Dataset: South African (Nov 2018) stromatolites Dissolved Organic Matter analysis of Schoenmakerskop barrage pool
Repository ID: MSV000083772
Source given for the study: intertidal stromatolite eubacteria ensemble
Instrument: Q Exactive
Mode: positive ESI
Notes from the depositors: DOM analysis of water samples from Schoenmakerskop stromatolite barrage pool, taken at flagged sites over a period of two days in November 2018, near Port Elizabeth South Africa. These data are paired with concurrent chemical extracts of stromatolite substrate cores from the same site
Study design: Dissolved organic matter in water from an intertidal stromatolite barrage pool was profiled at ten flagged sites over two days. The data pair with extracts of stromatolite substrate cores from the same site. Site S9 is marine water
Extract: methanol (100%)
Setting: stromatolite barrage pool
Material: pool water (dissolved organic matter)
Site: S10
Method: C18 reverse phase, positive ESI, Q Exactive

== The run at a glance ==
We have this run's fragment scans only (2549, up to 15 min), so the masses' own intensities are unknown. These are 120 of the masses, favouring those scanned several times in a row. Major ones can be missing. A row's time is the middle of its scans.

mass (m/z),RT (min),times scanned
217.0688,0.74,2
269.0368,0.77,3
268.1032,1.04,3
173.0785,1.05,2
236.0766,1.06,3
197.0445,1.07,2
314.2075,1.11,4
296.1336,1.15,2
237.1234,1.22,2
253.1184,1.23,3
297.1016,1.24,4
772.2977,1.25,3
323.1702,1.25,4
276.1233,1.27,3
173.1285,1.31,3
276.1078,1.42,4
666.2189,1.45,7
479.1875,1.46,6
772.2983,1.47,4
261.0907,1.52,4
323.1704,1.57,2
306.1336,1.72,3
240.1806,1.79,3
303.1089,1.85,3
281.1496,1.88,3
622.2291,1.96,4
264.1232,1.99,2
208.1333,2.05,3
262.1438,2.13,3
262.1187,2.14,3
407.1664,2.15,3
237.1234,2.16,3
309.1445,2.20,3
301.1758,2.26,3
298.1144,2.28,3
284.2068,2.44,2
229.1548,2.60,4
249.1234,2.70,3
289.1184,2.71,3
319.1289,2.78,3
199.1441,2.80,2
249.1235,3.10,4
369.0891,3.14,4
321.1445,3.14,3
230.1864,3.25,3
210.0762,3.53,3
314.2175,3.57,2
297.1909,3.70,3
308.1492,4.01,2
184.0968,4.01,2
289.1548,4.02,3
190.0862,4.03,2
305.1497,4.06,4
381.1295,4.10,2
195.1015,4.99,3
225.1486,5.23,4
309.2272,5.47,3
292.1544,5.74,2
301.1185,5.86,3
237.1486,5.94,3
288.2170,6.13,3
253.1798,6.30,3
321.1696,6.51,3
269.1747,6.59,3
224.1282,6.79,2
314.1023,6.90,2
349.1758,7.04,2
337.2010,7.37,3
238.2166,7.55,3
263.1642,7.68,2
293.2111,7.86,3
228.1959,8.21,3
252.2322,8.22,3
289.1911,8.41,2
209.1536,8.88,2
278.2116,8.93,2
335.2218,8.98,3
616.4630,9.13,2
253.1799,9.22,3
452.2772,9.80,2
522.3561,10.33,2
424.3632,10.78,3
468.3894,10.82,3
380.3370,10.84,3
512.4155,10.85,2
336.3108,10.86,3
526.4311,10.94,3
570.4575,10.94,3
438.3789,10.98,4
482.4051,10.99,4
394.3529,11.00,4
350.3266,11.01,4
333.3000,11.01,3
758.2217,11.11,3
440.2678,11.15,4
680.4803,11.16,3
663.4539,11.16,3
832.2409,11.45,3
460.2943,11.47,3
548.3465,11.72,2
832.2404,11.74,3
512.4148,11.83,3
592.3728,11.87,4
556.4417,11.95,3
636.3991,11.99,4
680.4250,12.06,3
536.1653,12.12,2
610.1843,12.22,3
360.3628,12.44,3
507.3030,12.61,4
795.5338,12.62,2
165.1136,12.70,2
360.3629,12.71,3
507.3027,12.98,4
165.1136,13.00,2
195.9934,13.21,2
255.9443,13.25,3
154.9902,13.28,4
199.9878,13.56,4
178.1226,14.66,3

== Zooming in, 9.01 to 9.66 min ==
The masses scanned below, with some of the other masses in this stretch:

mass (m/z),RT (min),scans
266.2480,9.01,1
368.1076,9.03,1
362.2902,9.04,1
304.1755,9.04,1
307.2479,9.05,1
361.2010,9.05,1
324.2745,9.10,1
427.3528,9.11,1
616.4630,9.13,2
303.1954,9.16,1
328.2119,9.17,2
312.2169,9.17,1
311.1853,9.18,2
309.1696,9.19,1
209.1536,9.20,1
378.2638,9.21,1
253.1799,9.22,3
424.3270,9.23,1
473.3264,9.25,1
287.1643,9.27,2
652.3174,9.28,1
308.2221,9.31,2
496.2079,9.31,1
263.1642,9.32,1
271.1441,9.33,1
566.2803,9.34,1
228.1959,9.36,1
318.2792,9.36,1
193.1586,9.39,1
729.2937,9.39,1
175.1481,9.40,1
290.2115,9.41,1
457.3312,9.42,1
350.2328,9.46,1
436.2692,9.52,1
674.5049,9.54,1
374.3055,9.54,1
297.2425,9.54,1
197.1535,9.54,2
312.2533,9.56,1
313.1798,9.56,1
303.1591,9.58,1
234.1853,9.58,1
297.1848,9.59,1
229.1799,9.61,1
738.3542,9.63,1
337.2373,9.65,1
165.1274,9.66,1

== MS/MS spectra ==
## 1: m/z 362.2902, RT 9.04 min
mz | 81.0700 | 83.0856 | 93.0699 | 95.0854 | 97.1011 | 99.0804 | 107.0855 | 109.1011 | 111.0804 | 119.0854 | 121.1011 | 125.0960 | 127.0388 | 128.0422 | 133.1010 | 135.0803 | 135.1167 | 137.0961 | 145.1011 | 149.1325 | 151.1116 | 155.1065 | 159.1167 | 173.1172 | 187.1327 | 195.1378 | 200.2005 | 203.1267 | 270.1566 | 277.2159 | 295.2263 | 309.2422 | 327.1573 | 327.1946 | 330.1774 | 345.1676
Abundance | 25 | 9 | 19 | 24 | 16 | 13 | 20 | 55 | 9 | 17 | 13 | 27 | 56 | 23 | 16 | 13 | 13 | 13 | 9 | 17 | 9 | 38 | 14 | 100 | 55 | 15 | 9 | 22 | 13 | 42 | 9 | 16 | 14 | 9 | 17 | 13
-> Likely the lipid FA 19:1;O3 (C19H36O5, [M+NH4]+). Estimated probability 0.77.
Fragment ions:
- 309.2422 = C19H33O3+ loss of 2 H2O + NH3
- 295.2263 = C18H31O3+
- 277.2159 = C18H29O2+
- 200.2005 = C12H26NO+
- 195.1378 = C12H19O2+
- 187.1327 = C10H19O3+
- 173.1172 = C9H17O3+
- 159.1167 = C12H15+
- 155.1065 = C9H15O2+
- 151.1116 = C10H15O+
- 149.1325 = C11H17+
- 145.1011 = C11H13+
- 137.0961 = C9H13O+
- 135.1167 = C10H15+
- 135.0803 = C9H11O+
- 133.1010 = C10H13+
- 127.0388 = C6H7O3+
- 125.0960 = C8H13O+
- 119.0854 = C9H11+
- 111.0804 = C7H11O+
- 109.1011 = C8H13+
- 107.0855 = C8H11+
- 99.0804 = C6H11O+
- 97.1011 = C7H13+
- 95.0854 = C7H11+
- 93.0699 = C7H9+
- 83.0856 = C6H11+
- 81.0700 = C6H9+

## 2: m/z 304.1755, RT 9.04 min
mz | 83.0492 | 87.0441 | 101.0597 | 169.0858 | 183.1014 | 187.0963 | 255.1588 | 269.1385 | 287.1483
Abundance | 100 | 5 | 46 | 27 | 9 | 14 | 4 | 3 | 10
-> Likely formula C14H22O6 ([M+NH4]+, ion C14H26NO6+). Estimated probability 0.98.
Fragment ions:
- 287.1483 = C14H23O6+ loss of NH3
- 187.0963 = C9H15O4+
- 183.1014 = C10H15O3+
- 169.0858 = C9H13O3+
- 101.0597 = C5H9O2+
- 87.0441 = C4H7O2+
- 83.0492 = C5H7O+

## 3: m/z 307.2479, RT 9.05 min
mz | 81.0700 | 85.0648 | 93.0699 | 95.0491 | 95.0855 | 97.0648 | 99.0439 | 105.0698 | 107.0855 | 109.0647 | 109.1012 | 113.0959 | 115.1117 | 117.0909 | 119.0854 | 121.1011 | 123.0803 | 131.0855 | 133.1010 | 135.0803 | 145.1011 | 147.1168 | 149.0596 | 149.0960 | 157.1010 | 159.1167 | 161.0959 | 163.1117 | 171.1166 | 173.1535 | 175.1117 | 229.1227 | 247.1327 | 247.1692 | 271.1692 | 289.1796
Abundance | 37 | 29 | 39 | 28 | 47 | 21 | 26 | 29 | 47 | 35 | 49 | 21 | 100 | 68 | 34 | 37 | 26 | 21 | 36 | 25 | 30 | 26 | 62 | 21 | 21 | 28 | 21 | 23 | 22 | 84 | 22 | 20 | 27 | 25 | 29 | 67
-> Likely formula C16H34O5 ([M+H]+, ion C16H35O5+). Estimated probability 0.96. Likely class: Organooxygen compounds.
Fragment ions:
- 173.1535 = C10H21O2+
- 163.1117 = C11H15O+
- 159.1167 = C12H15+
- 149.0960 = C10H13O+
- 147.1168 = C11H15+
- 145.1011 = C11H13+
- 135.0803 = C9H11O+
- 133.1010 = C10H13+
- 131.0855 = C10H11+
- 123.0803 = C8H11O+
- 119.0854 = C9H11+
- 117.0909 = C6H13O2+
- 115.1117 = C7H15O+
- 113.0959 = C7H13O+
- 109.1012 = C8H13+
- 109.0647 = C7H9O+
- 107.0855 = C8H11+
- 105.0698 = C8H9+
- 99.0439 = C5H7O2+
- 97.0648 = C6H9O+
- 95.0855 = C7H11+
- 95.0491 = C6H7O+
- 93.0699 = C7H9+
- 85.0648 = C5H9O+
- 81.0700 = C6H9+
Candidates for C16H34O5 [M+H]+, with the chance of each:
- CCCCOCC(C)OCC(C)OCC(C)OCC(C)O (0.09)
- 2-[2-[2-(2-butoxypropoxy)propoxy]propoxy]propan-1-ol, CCCCOC(C)COC(C)COC(C)COC(C)CO (0.03)
- something else (0.88)

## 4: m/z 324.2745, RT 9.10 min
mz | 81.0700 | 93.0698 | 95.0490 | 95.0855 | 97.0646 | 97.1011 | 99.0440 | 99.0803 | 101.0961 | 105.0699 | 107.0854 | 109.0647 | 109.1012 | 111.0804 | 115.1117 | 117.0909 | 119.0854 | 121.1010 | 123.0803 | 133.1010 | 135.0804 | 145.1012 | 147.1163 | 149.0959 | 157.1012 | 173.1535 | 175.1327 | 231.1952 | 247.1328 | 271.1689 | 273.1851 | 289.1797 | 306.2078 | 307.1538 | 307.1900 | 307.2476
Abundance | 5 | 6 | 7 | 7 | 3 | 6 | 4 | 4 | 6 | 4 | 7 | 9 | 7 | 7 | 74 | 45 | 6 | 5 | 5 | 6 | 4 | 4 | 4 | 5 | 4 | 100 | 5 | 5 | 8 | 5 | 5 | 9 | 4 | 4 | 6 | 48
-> Comes out with scan 3, and together they fit one molecule, C16H34O5, as [M+H]+ there and [M+NH4]+ here. So this ion is probably C16H38NO5+.
Fragment ions:
- 307.2476 = C16H35O5+ loss of NH3
- 231.1952 = C13H27O3+
- 175.1327 = C9H19O3+
- 173.1535 = C10H21O2+
- 149.0959 = C10H13O+
- 133.1010 = C10H13+
- 123.0803 = C8H11O+
- 119.0854 = C9H11+
- 117.0909 = C6H13O2+
- 115.1117 = C7H15O+
- 111.0804 = C7H11O+
- 109.1012 = C8H13+
- 109.0647 = C7H9O+
- 107.0854 = C8H11+
- 101.0961 = C6H13O+
- 99.0440 = C5H7O2+
- 97.1011 = C7H13+
- 95.0855 = C7H11+
- 95.0490 = C6H7O+
- 93.0698 = C7H9+
- 81.0700 = C6H9+
Candidates for C16H34O5 [M+NH4]+, with the chance of each:
- CCCCOCC(C)OCC(C)OCC(C)OCC(C)O (0.45)
- 3-[3-[3-(3-butoxypropoxy)propoxy]propoxy]propan-1-ol, CCCCOCCCOCCCOCCCOCCCO (0.16)
- 2-[2-[2-(2-butoxypropoxy)propoxy]propoxy]propan-1-ol, CCCCOC(C)COC(C)COC(C)COC(C)CO (0.04)
- something else (0.35)

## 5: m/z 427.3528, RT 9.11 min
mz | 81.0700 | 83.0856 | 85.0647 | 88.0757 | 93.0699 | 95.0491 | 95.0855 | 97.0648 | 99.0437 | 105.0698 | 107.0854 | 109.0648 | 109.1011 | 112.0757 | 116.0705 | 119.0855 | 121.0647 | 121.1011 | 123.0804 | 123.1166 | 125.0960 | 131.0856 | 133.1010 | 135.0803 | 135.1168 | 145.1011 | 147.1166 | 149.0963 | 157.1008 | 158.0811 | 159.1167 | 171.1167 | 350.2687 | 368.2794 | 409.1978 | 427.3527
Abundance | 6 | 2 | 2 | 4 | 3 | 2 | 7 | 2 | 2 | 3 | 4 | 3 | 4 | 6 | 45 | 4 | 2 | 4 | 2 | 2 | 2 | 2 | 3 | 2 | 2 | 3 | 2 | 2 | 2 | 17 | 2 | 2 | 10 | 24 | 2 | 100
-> Composition C24H47N2O4+; not identified further. Estimated probability 0.95.
Fragment ions:
- 427.3527 = C24H47N2O4+ (precursor)
- 368.2794 = C21H38NO4+ loss of C3H9N
- 350.2687 = C21H36NO3+
- 171.1167 = C13H15+
- 159.1167 = C12H15+
- 158.0811 = C7H12NO3+
- 157.1008 = C12H13+
- 149.0963 = C10H13O+
- 147.1166 = C11H15+
- 145.1011 = C11H13+
- 135.1168 = C10H15+
- 135.0803 = C9H11O+
- 133.1010 = C10H13+
- 131.0856 = C10H11+
- 125.0960 = C8H13O+
- 123.0804 = C8H11O+
- 121.0647 = C8H9O+
- 119.0855 = C9H11+
- 116.0705 = C5H10NO2+
- 112.0757 = C6H10NO+
- 109.1011 = C8H13+
- 109.0648 = C7H9O+
- 107.0854 = C8H11+
- 105.0698 = C8H9+
- 99.0437 = C5H7O2+
- 97.0648 = C6H9O+
- 95.0855 = C7H11+
- 95.0491 = C6H7O+
- 93.0699 = C7H9+
- 88.0757 = C4H10NO+
- 83.0856 = C6H11+
- 81.0700 = C6H9+

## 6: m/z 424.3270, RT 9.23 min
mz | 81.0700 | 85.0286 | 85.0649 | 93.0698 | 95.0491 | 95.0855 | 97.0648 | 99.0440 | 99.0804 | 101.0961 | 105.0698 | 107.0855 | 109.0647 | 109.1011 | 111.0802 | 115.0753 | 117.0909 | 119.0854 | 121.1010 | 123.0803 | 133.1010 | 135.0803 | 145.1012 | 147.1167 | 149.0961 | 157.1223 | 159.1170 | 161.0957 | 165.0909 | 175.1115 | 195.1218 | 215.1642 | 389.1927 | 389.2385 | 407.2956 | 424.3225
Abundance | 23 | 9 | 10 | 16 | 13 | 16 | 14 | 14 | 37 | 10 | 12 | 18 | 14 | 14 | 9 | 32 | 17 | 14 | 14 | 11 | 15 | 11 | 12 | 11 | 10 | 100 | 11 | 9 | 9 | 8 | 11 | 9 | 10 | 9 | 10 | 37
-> Likely formula C21H42O7 ([M+NH4]+, ion C21H46NO7+). Estimated probability 0.95. Likely class: Organooxygen compounds.
Fragment ions:
- 424.3225 = C21H46NO7+ (precursor)
- 215.1642 = C12H23O3+
- 195.1218 = C8H19O5+
- 175.1115 = C12H15O+
- 165.0909 = C10H13O2+
- 161.0957 = C11H13O+
- 159.1170 = C12H15+
- 157.1223 = C9H17O2+
- 149.0961 = C10H13O+
- 147.1167 = C11H15+
- 145.1012 = C11H13+
- 135.0803 = C9H11O+
- 133.1010 = C10H13+
- 123.0803 = C8H11O+
- 119.0854 = C9H11+
- 117.0909 = C6H13O2+
- 115.0753 = C6H11O2+
- 111.0802 = C7H11O+
- 109.1011 = C8H13+
- 109.0647 = C7H9O+
- 107.0855 = C8H11+
- 105.0698 = C8H9+
- 101.0961 = C6H13O+
- 99.0804 = C6H11O+
- 99.0440 = C5H7O2+
- 97.0648 = C6H9O+
- 95.0855 = C7H11+
- 95.0491 = C6H7O+
- 93.0698 = C7H9+
- 85.0649 = C5H9O+
- 85.0286 = C4H5O2+
- 81.0700 = C6H9+
Candidates for C21H42O7 [M+NH4]+, with the chance of each:
- C=CCOCC(C)OCC(C)OCC(C)OCC(C)OCC(C)OCC(C)O (0.41)
- something else (0.59)

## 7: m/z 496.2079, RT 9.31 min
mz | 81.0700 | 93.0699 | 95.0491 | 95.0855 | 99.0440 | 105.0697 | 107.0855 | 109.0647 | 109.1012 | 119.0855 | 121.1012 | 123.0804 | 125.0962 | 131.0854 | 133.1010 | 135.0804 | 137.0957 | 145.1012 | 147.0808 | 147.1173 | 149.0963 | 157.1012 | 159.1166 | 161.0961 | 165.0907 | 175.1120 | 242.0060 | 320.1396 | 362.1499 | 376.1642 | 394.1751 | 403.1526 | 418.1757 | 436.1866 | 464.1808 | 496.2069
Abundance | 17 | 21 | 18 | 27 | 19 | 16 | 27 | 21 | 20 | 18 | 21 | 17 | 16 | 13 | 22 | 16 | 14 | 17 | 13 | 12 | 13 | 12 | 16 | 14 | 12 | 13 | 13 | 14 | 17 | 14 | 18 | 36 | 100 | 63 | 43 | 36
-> Losses from the precursor: CH4O to 464.1808, C2H4O2 to 436.1866. Small ions: 159.1166 C12H15+, 157.1012 C12H13+, 149.0963 C10H13O+, 145.1012 C11H13+, 137.0957 C9H13O+, 135.0804 C9H11O+, 133.1010 C10H13+, 131.0854 C10H11+, 125.0962 C8H13O+, 123.0804 C8H11O+, 119.0855 C9H11+, 109.1012 C8H13+, 109.0647 C7H9O+, 107.0855 C8H11+, 105.0697 C8H9+, 99.0440 C5H7O2+, 95.0855 C7H11+, 95.0491 C6H7O+, 93.0699 C7H9+, 81.0700 C6H9+. Ranked ion formulas (unconfirmed): C26H30N3O7+ 0.49. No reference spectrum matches.

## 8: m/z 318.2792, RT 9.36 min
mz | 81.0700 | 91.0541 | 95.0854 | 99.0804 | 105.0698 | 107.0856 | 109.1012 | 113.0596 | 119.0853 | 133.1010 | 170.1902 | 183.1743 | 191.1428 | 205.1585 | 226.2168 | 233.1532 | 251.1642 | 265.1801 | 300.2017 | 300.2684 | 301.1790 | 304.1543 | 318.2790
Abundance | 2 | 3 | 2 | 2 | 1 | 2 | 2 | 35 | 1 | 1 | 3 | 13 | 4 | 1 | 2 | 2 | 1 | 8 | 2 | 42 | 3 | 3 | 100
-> Composition C21H36NO+; not identified further. Estimated probability 1.00.
Fragment ions:
- 318.2790 = C21H36NO+ (precursor)
- 300.2684 = C21H34N+ loss of H2O
- 226.2168 = C14H28NO+ loss of C7H8
- 191.1428 = C13H19O+
- 183.1743 = C12H23O+
- 170.1902 = C11H24N+
- 109.1012 = C8H13+
- 107.0856 = C8H11+
- 95.0854 = C7H11+
- 91.0541 = C7H7+
- 81.0700 = C6H9+

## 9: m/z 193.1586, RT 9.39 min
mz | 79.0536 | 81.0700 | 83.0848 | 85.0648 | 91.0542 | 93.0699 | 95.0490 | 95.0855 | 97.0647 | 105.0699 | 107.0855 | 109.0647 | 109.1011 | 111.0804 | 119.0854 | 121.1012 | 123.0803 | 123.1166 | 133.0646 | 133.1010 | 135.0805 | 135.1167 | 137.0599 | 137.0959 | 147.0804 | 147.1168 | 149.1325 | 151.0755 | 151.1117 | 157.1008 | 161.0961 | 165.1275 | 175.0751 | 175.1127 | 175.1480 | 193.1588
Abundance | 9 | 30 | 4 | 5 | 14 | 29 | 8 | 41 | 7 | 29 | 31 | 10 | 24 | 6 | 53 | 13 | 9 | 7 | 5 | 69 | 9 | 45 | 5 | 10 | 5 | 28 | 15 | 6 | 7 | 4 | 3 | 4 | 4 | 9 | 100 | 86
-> Composition C13H21O+; not identified further. Estimated probability 1.00. Likely class: Prenol lipids. Possibly formed in the source.
Fragment ions:
- 193.1588 = C13H21O+ (precursor)
- 175.1480 = C13H19+ loss of H2O
- 151.1117 = C10H15O+ loss of C3H6
- 149.1325 = C11H17+ loss of C2H4O
- 147.1168 = C11H15+ loss of C2H6O
- 137.0959 = C9H13O+ loss of C4H8
- 135.1167 = C10H15+ loss of C3H6O
- 135.0805 = C9H11O+ loss of C4H10
- 133.1010 = C10H13+ loss of C3H8O
- 123.1166 = C9H15+ loss of C4H6O
- 123.0803 = C8H11O+ loss of C5H10
- 119.0854 = C9H11+ loss of C4H10O
- 111.0804 = C7H11O+ loss of C6H10
- 109.1011 = C8H13+ loss of C5H8O
- 109.0647 = C7H9O+ loss of C6H12
- 107.0855 = C8H11+ loss of C5H10O
- 105.0699 = C8H9+ loss of C5H12O
- 97.0647 = C6H9O+ loss of C7H12
- 95.0855 = C7H11+ loss of C6H10O
- 95.0490 = C6H7O+ loss of C7H14
- 93.0699 = C7H9+
- 91.0542 = C7H7+
- 85.0648 = C5H9O+
- 81.0700 = C6H9+
- 79.0536 = C6H7+

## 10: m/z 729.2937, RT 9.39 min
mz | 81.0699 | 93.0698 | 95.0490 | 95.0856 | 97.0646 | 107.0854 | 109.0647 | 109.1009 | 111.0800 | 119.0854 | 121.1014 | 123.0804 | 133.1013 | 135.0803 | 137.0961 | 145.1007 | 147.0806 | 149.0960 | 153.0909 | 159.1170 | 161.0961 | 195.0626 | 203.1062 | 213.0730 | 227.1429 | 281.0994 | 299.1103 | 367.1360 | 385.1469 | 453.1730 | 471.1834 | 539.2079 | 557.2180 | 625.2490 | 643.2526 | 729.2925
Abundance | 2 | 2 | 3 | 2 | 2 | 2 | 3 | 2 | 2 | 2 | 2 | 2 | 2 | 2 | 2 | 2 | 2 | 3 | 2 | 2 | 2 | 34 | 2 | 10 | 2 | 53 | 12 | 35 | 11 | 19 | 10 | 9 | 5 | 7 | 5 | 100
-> Likely formula C32H50O17 ([M+Na]+, ion C32H50NaO17+). Estimated probability 0.99. Likely class: Carboxylic acids and derivatives.
Fragment ions:
- 729.2925 = C32H50NaO17+ (precursor)
- 625.2490 = C30H41O14+
- 471.1834 = C20H32NaO11+
- 453.1730 = C20H30NaO10+
- 385.1469 = C16H26NaO9+
- 367.1360 = C16H24NaO8+
- 299.1103 = C12H20NaO7+
- 281.0994 = C12H18NaO6+
- 213.0730 = C8H14NaO5+
- 195.0626 = C8H12NaO4+
- 159.1170 = C12H15+
- 149.0960 = C10H13O+
- 119.0854 = C9H11+
- 109.1009 = C8H13+
- 109.0647 = C7H9O+
- 107.0854 = C8H11+
- 95.0856 = C7H11+
- 95.0490 = C6H7O+
- 81.0699 = C6H9+
Candidates for C32H50O17 [M+Na]+, with the chance of each:
- CC(O)CC(=O)OC(C)CC(=O)OC(C)CC(=O)OC(C)CC(=O)OC(C)CC(=O)OC(C)CC(=O)OC(C)CC(=O)OC(C)CC(=O)O (in silico) (0.21)
- CCC(O)C(=O)OC(CC)C(=O)OC(CC)C(=O)OC(CC)C(=O)OC(CC)C(=O)OC(CC)C(=O)OC(CC)C(=O)OC(CC)C(=O)O (0.07)
- something else (0.72)

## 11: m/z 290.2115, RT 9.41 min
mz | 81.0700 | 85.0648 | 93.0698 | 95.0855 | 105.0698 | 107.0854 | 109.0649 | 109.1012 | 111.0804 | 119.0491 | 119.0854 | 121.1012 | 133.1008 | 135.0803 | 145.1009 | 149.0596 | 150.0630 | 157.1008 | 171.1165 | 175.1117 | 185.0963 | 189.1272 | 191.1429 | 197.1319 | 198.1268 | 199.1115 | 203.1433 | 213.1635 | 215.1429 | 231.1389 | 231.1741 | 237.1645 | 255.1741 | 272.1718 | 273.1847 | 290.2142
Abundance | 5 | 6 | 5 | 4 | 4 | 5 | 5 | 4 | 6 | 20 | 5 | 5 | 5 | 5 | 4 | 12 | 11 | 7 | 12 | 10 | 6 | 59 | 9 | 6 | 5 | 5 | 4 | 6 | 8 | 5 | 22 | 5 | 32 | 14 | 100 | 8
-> Composition C18H28NO2+; not identified further. Estimated probability 0.99.
Fragment ions:
- 290.2142 = C18H28NO2+ (precursor)
- 273.1847 = C18H25O2+ loss of NH3
- 255.1741 = C18H23O+ loss of H2O + NH3
- 237.1645 = C18H21+ loss of 2 H2O + NH3
- 231.1741 = C16H23O+ loss of C2H5NO
- 215.1429 = C15H19O+ loss of C3H9NO
- 213.1635 = C16H21+ loss of C2H7NO2
- 203.1433 = C14H19O+ loss of C4H9NO
- 197.1319 = C15H17+
- 191.1429 = C13H19O+ loss of C5H9NO
- 189.1272 = C13H17O+
- 175.1117 = C12H15O+
- 171.1165 = C13H15+
- 157.1008 = C12H13+
- 149.0596 = C9H9O2+
- 145.1009 = C11H13+
- 135.0803 = C9H11O+
- 133.1008 = C10H13+
- 119.0854 = C9H11+
- 119.0491 = C8H7O+
- 111.0804 = C7H11O+
- 109.0649 = C7H9O+
- 107.0854 = C8H11+
- 105.0698 = C8H9+
- 95.0855 = C7H11+
- 93.0698 = C7H9+
- 85.0648 = C5H9O+
- 81.0700 = C6H9+

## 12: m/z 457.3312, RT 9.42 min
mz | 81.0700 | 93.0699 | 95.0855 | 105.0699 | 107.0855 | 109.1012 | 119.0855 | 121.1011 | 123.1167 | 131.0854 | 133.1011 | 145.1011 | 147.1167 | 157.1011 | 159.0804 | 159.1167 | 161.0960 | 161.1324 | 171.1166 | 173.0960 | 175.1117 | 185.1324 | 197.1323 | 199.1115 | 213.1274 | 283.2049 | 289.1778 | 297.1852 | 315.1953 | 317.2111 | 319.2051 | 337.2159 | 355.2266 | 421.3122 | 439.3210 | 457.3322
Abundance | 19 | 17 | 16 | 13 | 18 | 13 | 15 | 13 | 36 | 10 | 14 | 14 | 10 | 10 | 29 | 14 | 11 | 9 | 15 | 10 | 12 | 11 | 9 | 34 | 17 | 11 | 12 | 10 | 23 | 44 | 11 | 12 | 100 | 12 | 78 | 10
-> Composition C29H45O4+; not identified further. Estimated probability 1.00.
Fragment ions:
- 457.3322 = C29H45O4+ (precursor)
- 439.3210 = C29H43O3+ loss of H2O
- 355.2266 = C23H31O3+
- 317.2111 = C20H29O3+
- 315.1953 = C20H27O3+
- 297.1852 = C20H25O2+
- 283.2049 = C20H27O+
- 213.1274 = C15H17O+
- 199.1115 = C14H15O+
- 197.1323 = C15H17+
- 185.1324 = C14H17+
- 175.1117 = C12H15O+
- 173.0960 = C12H13O+
- 171.1166 = C13H15+
- 161.1324 = C12H17+
- 161.0960 = C11H13O+
- 159.1167 = C12H15+
- 159.0804 = C11H11O+
- 157.1011 = C12H13+
- 147.1167 = C11H15+
- 145.1011 = C11H13+
- 133.1011 = C10H13+
- 131.0854 = C10H11+
- 123.1167 = C9H15+
- 119.0855 = C9H11+
- 109.1012 = C8H13+
- 107.0855 = C8H11+
- 105.0699 = C8H9+
- 95.0855 = C7H11+
- 93.0699 = C7H9+
- 81.0700 = C6H9+

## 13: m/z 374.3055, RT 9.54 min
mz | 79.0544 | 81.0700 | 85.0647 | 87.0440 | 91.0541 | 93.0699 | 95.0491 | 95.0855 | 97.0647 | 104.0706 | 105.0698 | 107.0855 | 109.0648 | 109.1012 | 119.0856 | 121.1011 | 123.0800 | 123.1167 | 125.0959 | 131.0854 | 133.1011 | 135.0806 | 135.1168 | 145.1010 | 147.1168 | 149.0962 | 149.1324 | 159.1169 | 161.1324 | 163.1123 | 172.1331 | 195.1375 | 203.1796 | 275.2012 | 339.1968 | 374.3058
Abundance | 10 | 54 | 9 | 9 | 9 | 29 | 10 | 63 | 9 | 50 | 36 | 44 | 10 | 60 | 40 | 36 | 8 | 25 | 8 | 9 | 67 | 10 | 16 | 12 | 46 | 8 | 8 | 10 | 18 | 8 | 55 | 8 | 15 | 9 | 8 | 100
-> Ion formula probably C24H40NO2+. Estimated probability 0.76.
Fragment ions:
- 374.3058 = C24H40NO2+ (precursor)
- 275.2012 = C18H27O2+ loss of C6H13N
- 203.1796 = C15H23+
- 195.1375 = C12H19O2+
- 172.1331 = C9H18NO2+
- 163.1123 = C11H15O+
- 161.1324 = C12H17+
- 159.1169 = C12H15+
- 149.1324 = C11H17+
- 149.0962 = C10H13O+
- 147.1168 = C11H15+
- 145.1010 = C11H13+
- 135.1168 = C10H15+
- 135.0806 = C9H11O+
- 133.1011 = C10H13+
- 131.0854 = C10H11+
- 125.0959 = C8H13O+
- 123.1167 = C9H15+
- 123.0800 = C8H11O+
- 119.0856 = C9H11+
- 109.1012 = C8H13+
- 109.0648 = C7H9O+
- 107.0855 = C8H11+
- 105.0698 = C8H9+
- 104.0706 = C4H10NO2+
- 97.0647 = C6H9O+
- 95.0855 = C7H11+
- 95.0491 = C6H7O+
- 93.0699 = C7H9+
- 91.0541 = C7H7+
- 87.0440 = C4H7O2+
- 85.0647 = C5H9O+
- 81.0700 = C6H9+
- 79.0544 = C6H7+

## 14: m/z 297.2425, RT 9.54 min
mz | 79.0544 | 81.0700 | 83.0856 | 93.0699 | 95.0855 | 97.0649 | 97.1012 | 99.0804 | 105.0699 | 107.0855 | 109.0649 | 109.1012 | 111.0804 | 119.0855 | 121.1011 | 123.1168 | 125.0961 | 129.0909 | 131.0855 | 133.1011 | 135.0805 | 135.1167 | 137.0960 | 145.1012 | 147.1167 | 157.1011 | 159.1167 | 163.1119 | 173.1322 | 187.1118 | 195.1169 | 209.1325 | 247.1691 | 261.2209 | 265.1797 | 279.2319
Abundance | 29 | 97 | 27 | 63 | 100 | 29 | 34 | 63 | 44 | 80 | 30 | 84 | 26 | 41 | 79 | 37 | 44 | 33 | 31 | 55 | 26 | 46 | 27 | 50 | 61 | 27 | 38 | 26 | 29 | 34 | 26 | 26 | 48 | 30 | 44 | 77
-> Likely the lipid FA 18:2;O (C18H32O3, [M+H]+). Estimated probability 0.80.
Fragment ions:
- 279.2319 = C18H31O2+ loss of H2O
- 261.2209 = C18H29O+ loss of 2 H2O
- 163.1119 = C11H15O+
- 159.1167 = C12H15+
- 157.1011 = C12H13+
- 147.1167 = C11H15+
- 145.1012 = C11H13+
- 137.0960 = C9H13O+
- 135.1167 = C10H15+
- 135.0805 = C9H11O+
- 133.1011 = C10H13+
- 131.0855 = C10H11+
- 129.0909 = C7H13O2+
- 125.0961 = C8H13O+
- 123.1168 = C9H15+
- 119.0855 = C9H11+
- 111.0804 = C7H11O+
- 109.1012 = C8H13+
- 109.0649 = C7H9O+
- 107.0855 = C8H11+
- 105.0699 = C8H9+
- 99.0804 = C6H11O+
- 97.1012 = C7H13+
- 97.0649 = C6H9O+
- 95.0855 = C7H11+
- 93.0699 = C7H9+
- 83.0856 = C6H11+
- 81.0700 = C6H9+
- 79.0544 = C6H7+

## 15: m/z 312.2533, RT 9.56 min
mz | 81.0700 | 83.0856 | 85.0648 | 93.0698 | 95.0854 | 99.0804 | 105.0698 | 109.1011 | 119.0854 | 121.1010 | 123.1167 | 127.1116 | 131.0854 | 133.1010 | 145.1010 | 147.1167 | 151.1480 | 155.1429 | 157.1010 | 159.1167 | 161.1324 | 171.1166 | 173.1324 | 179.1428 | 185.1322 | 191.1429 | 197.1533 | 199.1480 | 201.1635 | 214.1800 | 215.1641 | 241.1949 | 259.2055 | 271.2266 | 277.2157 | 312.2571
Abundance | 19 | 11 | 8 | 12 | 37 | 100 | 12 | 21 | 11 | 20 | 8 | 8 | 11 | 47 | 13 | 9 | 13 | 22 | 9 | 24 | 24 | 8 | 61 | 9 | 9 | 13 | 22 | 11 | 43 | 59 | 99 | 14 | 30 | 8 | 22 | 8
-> Composition C18H34NO3+; not identified further. Estimated probability 0.99.
Fragment ions:
- 277.2157 = C18H29O2+ loss of H2O + NH3
- 271.2266 = C16H31O3+ loss of C2H3N
- 259.2055 = C18H27O+ loss of 2 H2O + NH3
- 241.1949 = C18H25+
- 215.1641 = C12H23O3+ loss of C6H11N
- 214.1800 = C12H24NO2+ loss of C6H10O
- 201.1635 = C15H21+
- 199.1480 = C15H19+
- 197.1533 = C12H21O2+
- 179.1428 = C12H19O+
- 171.1166 = C13H15+
- 161.1324 = C12H17+
- 159.1167 = C12H15+
- 157.1010 = C12H13+
- 155.1429 = C10H19O+
- 151.1480 = C11H19+
- 147.1167 = C11H15+
- 145.1010 = C11H13+
- 133.1010 = C10H13+
- 131.0854 = C10H11+
- 127.1116 = C8H15O+
- 123.1167 = C9H15+
- 119.0854 = C9H11+
- 109.1011 = C8H13+
- 105.0698 = C8H9+
- 99.0804 = C6H11O+
- 95.0854 = C7H11+
- 93.0698 = C7H9+
- 85.0648 = C5H9O+
- 83.0856 = C6H11+
- 81.0700 = C6H9+

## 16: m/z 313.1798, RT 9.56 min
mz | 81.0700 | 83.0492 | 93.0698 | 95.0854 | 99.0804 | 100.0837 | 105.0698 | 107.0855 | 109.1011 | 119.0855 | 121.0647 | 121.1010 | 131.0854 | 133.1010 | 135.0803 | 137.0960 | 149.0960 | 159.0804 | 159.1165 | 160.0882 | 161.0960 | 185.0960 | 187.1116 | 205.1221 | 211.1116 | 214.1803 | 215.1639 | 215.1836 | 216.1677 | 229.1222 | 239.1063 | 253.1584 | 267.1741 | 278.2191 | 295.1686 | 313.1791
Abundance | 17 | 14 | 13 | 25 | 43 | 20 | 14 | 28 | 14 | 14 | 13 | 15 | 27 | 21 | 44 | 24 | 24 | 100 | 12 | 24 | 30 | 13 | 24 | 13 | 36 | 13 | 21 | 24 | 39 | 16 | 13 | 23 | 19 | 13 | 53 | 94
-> Composition C20H25O3+; not identified further. Estimated probability 1.00.
Fragment ions:
- 313.1791 = C20H25O3+ (precursor)
- 295.1686 = C20H23O2+ loss of H2O
- 267.1741 = C19H23O+ loss of CH2O2
- 253.1584 = C18H21O+ loss of C2H4O2
- 239.1063 = C16H15O2+ loss of C4H10O
- 229.1222 = C15H17O2+ loss of C5H8O
- 211.1116 = C15H15O+
- 205.1221 = C13H17O2+
- 187.1116 = C13H15O+
- 185.0960 = C13H13O+
- 161.0960 = C11H13O+
- 160.0882 = C11H12O+•
- 159.1165 = C12H15+
- 159.0804 = C11H11O+
- 149.0960 = C10H13O+
- 137.0960 = C9H13O+
- 135.0803 = C9H11O+
- 133.1010 = C10H13+
- 131.0854 = C10H11+
- 121.0647 = C8H9O+
- 119.0855 = C9H11+
- 109.1011 = C8H13+
- 107.0855 = C8H11+
- 105.0698 = C8H9+
- 99.0804 = C6H11O+
- 95.0854 = C7H11+
- 93.0698 = C7H9+
- 83.0492 = C5H7O+
- 81.0700 = C6H9+

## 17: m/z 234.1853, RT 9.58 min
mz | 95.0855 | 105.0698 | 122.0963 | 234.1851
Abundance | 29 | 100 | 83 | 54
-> Likely formula C15H23NO ([M+H]+, ion C15H24NO+). Estimated probability 0.99. Likely class: Fatty Acyls.
Fragment ions:
- 234.1851 = C15H24NO+ (precursor)
- 122.0963 = C8H12N+
- 105.0698 = C8H9+
- 95.0855 = C7H11+

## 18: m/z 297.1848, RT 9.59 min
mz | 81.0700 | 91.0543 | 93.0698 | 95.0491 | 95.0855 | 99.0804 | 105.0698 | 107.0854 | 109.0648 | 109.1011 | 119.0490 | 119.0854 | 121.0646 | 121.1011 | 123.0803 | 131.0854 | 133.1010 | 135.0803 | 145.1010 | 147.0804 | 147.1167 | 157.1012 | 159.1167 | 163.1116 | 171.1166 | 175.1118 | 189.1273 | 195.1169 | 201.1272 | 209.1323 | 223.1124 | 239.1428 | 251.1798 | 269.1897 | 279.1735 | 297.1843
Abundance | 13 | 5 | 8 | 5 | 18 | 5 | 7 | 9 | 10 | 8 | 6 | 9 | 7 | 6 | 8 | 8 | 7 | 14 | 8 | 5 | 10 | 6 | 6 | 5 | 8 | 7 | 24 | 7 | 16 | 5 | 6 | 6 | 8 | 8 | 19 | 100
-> Composition C20H25O2+; not identified further. Estimated probability 1.00.
Fragment ions:
- 297.1843 = C20H25O2+ (precursor)
- 279.1735 = C20H23O+ loss of H2O
- 269.1897 = C19H25O+ loss of CO
- 251.1798 = C19H23+ loss of CH2O2
- 239.1428 = C17H19O+ loss of C3H6O
- 223.1124 = C16H15O+ loss of C4H10O
- 209.1323 = C16H17+ loss of C4H8O2
- 201.1272 = C14H17O+ loss of C6H8O
- 195.1169 = C15H15+
- 189.1273 = C13H17O+
- 175.1118 = C12H15O+
- 171.1166 = C13H15+
- 163.1116 = C11H15O+
- 159.1167 = C12H15+
- 157.1012 = C12H13+
- 147.1167 = C11H15+
- 147.0804 = C10H11O+
- 145.1010 = C11H13+
- 135.0803 = C9H11O+
- 133.1010 = C10H13+
- 131.0854 = C10H11+
- 123.0803 = C8H11O+
- 121.0646 = C8H9O+
- 119.0854 = C9H11+
- 119.0490 = C8H7O+
- 109.1011 = C8H13+
- 109.0648 = C7H9O+
- 107.0854 = C8H11+
- 105.0698 = C8H9+
- 99.0804 = C6H11O+
- 95.0855 = C7H11+
- 95.0491 = C6H7O+
- 93.0698 = C7H9+
- 91.0543 = C7H7+
- 81.0700 = C6H9+

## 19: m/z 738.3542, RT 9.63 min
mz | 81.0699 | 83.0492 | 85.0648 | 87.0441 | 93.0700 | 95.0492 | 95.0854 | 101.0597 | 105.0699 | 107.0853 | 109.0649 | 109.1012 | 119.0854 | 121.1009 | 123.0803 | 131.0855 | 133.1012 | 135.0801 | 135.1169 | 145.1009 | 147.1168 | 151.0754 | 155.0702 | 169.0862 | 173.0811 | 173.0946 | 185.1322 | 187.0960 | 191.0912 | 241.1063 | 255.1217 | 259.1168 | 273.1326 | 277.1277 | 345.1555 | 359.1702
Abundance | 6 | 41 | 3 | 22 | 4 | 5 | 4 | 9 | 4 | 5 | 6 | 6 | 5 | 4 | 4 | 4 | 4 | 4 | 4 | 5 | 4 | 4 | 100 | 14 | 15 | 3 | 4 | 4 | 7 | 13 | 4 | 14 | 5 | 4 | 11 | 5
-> Likely formula C33H52O17 ([M+NH4]+, ion C33H56NO17+). Estimated probability 0.95. Likely class: Carboxylic acids and derivatives.
Fragment ions:
- 359.1702 = C17H27O8+
- 273.1326 = C13H21O6+
- 259.1168 = C12H19O6+
- 255.1217 = C13H19O5+
- 241.1063 = C12H17O5+
- 191.0912 = C8H15O5+
- 185.1322 = C14H17+
- 173.0811 = C8H13O4+
- 169.0862 = C9H13O3+
- 155.0702 = C8H11O3+
- 147.1168 = C11H15+
- 145.1009 = C11H13+
- 135.1169 = C10H15+
- 133.1012 = C10H13+
- 131.0855 = C10H11+
- 119.0854 = C9H11+
- 109.1012 = C8H13+
- 109.0649 = C7H9O+
- 107.0853 = C8H11+
- 101.0597 = C5H9O2+
- 95.0854 = C7H11+
- 95.0492 = C6H7O+
- 93.0700 = C7H9+
- 87.0441 = C4H7O2+
- 83.0492 = C5H7O+
- 81.0699 = C6H9+

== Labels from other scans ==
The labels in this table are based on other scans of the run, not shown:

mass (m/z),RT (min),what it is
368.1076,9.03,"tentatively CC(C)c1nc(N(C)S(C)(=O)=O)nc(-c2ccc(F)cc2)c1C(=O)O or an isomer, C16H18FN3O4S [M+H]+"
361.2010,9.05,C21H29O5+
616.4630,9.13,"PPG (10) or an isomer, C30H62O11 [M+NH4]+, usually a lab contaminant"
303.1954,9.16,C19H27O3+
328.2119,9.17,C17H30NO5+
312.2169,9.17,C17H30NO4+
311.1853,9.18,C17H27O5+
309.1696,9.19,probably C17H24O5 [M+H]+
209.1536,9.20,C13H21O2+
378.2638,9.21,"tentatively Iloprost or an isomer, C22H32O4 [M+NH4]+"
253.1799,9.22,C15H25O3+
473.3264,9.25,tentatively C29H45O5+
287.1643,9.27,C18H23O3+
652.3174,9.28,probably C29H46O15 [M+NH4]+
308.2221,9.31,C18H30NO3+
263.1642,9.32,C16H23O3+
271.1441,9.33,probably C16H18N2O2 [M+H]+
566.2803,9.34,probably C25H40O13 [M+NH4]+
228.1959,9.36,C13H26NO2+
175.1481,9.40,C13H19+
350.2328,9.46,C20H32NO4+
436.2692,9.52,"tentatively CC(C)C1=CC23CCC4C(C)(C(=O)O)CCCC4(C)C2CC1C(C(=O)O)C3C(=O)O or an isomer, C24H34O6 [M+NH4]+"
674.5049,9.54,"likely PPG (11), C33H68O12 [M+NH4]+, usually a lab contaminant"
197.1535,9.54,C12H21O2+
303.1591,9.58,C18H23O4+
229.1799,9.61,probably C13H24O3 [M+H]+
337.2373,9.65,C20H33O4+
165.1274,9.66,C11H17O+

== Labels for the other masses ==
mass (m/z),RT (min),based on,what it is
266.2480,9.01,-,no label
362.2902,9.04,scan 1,"likely FA 19:1;O3, C19H36O5 [M+NH4]+"
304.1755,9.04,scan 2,probably C14H22O6 [M+NH4]+
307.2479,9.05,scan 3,probably C16H34O5 [M+H]+
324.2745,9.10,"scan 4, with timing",probably [M+NH4]+ of the molecule that gives 307.2479 (C16H34O5)
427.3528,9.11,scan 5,C24H47N2O4+
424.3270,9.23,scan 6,probably C21H42O7 [M+NH4]+
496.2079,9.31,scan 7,no label
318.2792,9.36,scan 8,C21H36NO+
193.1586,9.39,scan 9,C13H21O+
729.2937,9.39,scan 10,probably C32H50O17 [M+Na]+
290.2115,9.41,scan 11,C18H28NO2+
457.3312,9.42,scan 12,C29H45O4+
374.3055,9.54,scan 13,tentatively C24H40NO2+
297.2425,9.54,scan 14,"likely FA 18:2;O, C18H32O3 [M+H]+"
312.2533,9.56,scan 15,C18H34NO3+
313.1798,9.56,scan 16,C20H25O3+
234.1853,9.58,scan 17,probably C15H23NO [M+H]+
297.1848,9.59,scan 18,C20H25O2+
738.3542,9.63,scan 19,probably C33H52O17 [M+NH4]+

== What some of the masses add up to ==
- At 9.05 min, 2 masses probably come from one molecule, C16H34O5: 307.2479 [M+H]+ and 324.2745 [M+NH4]+.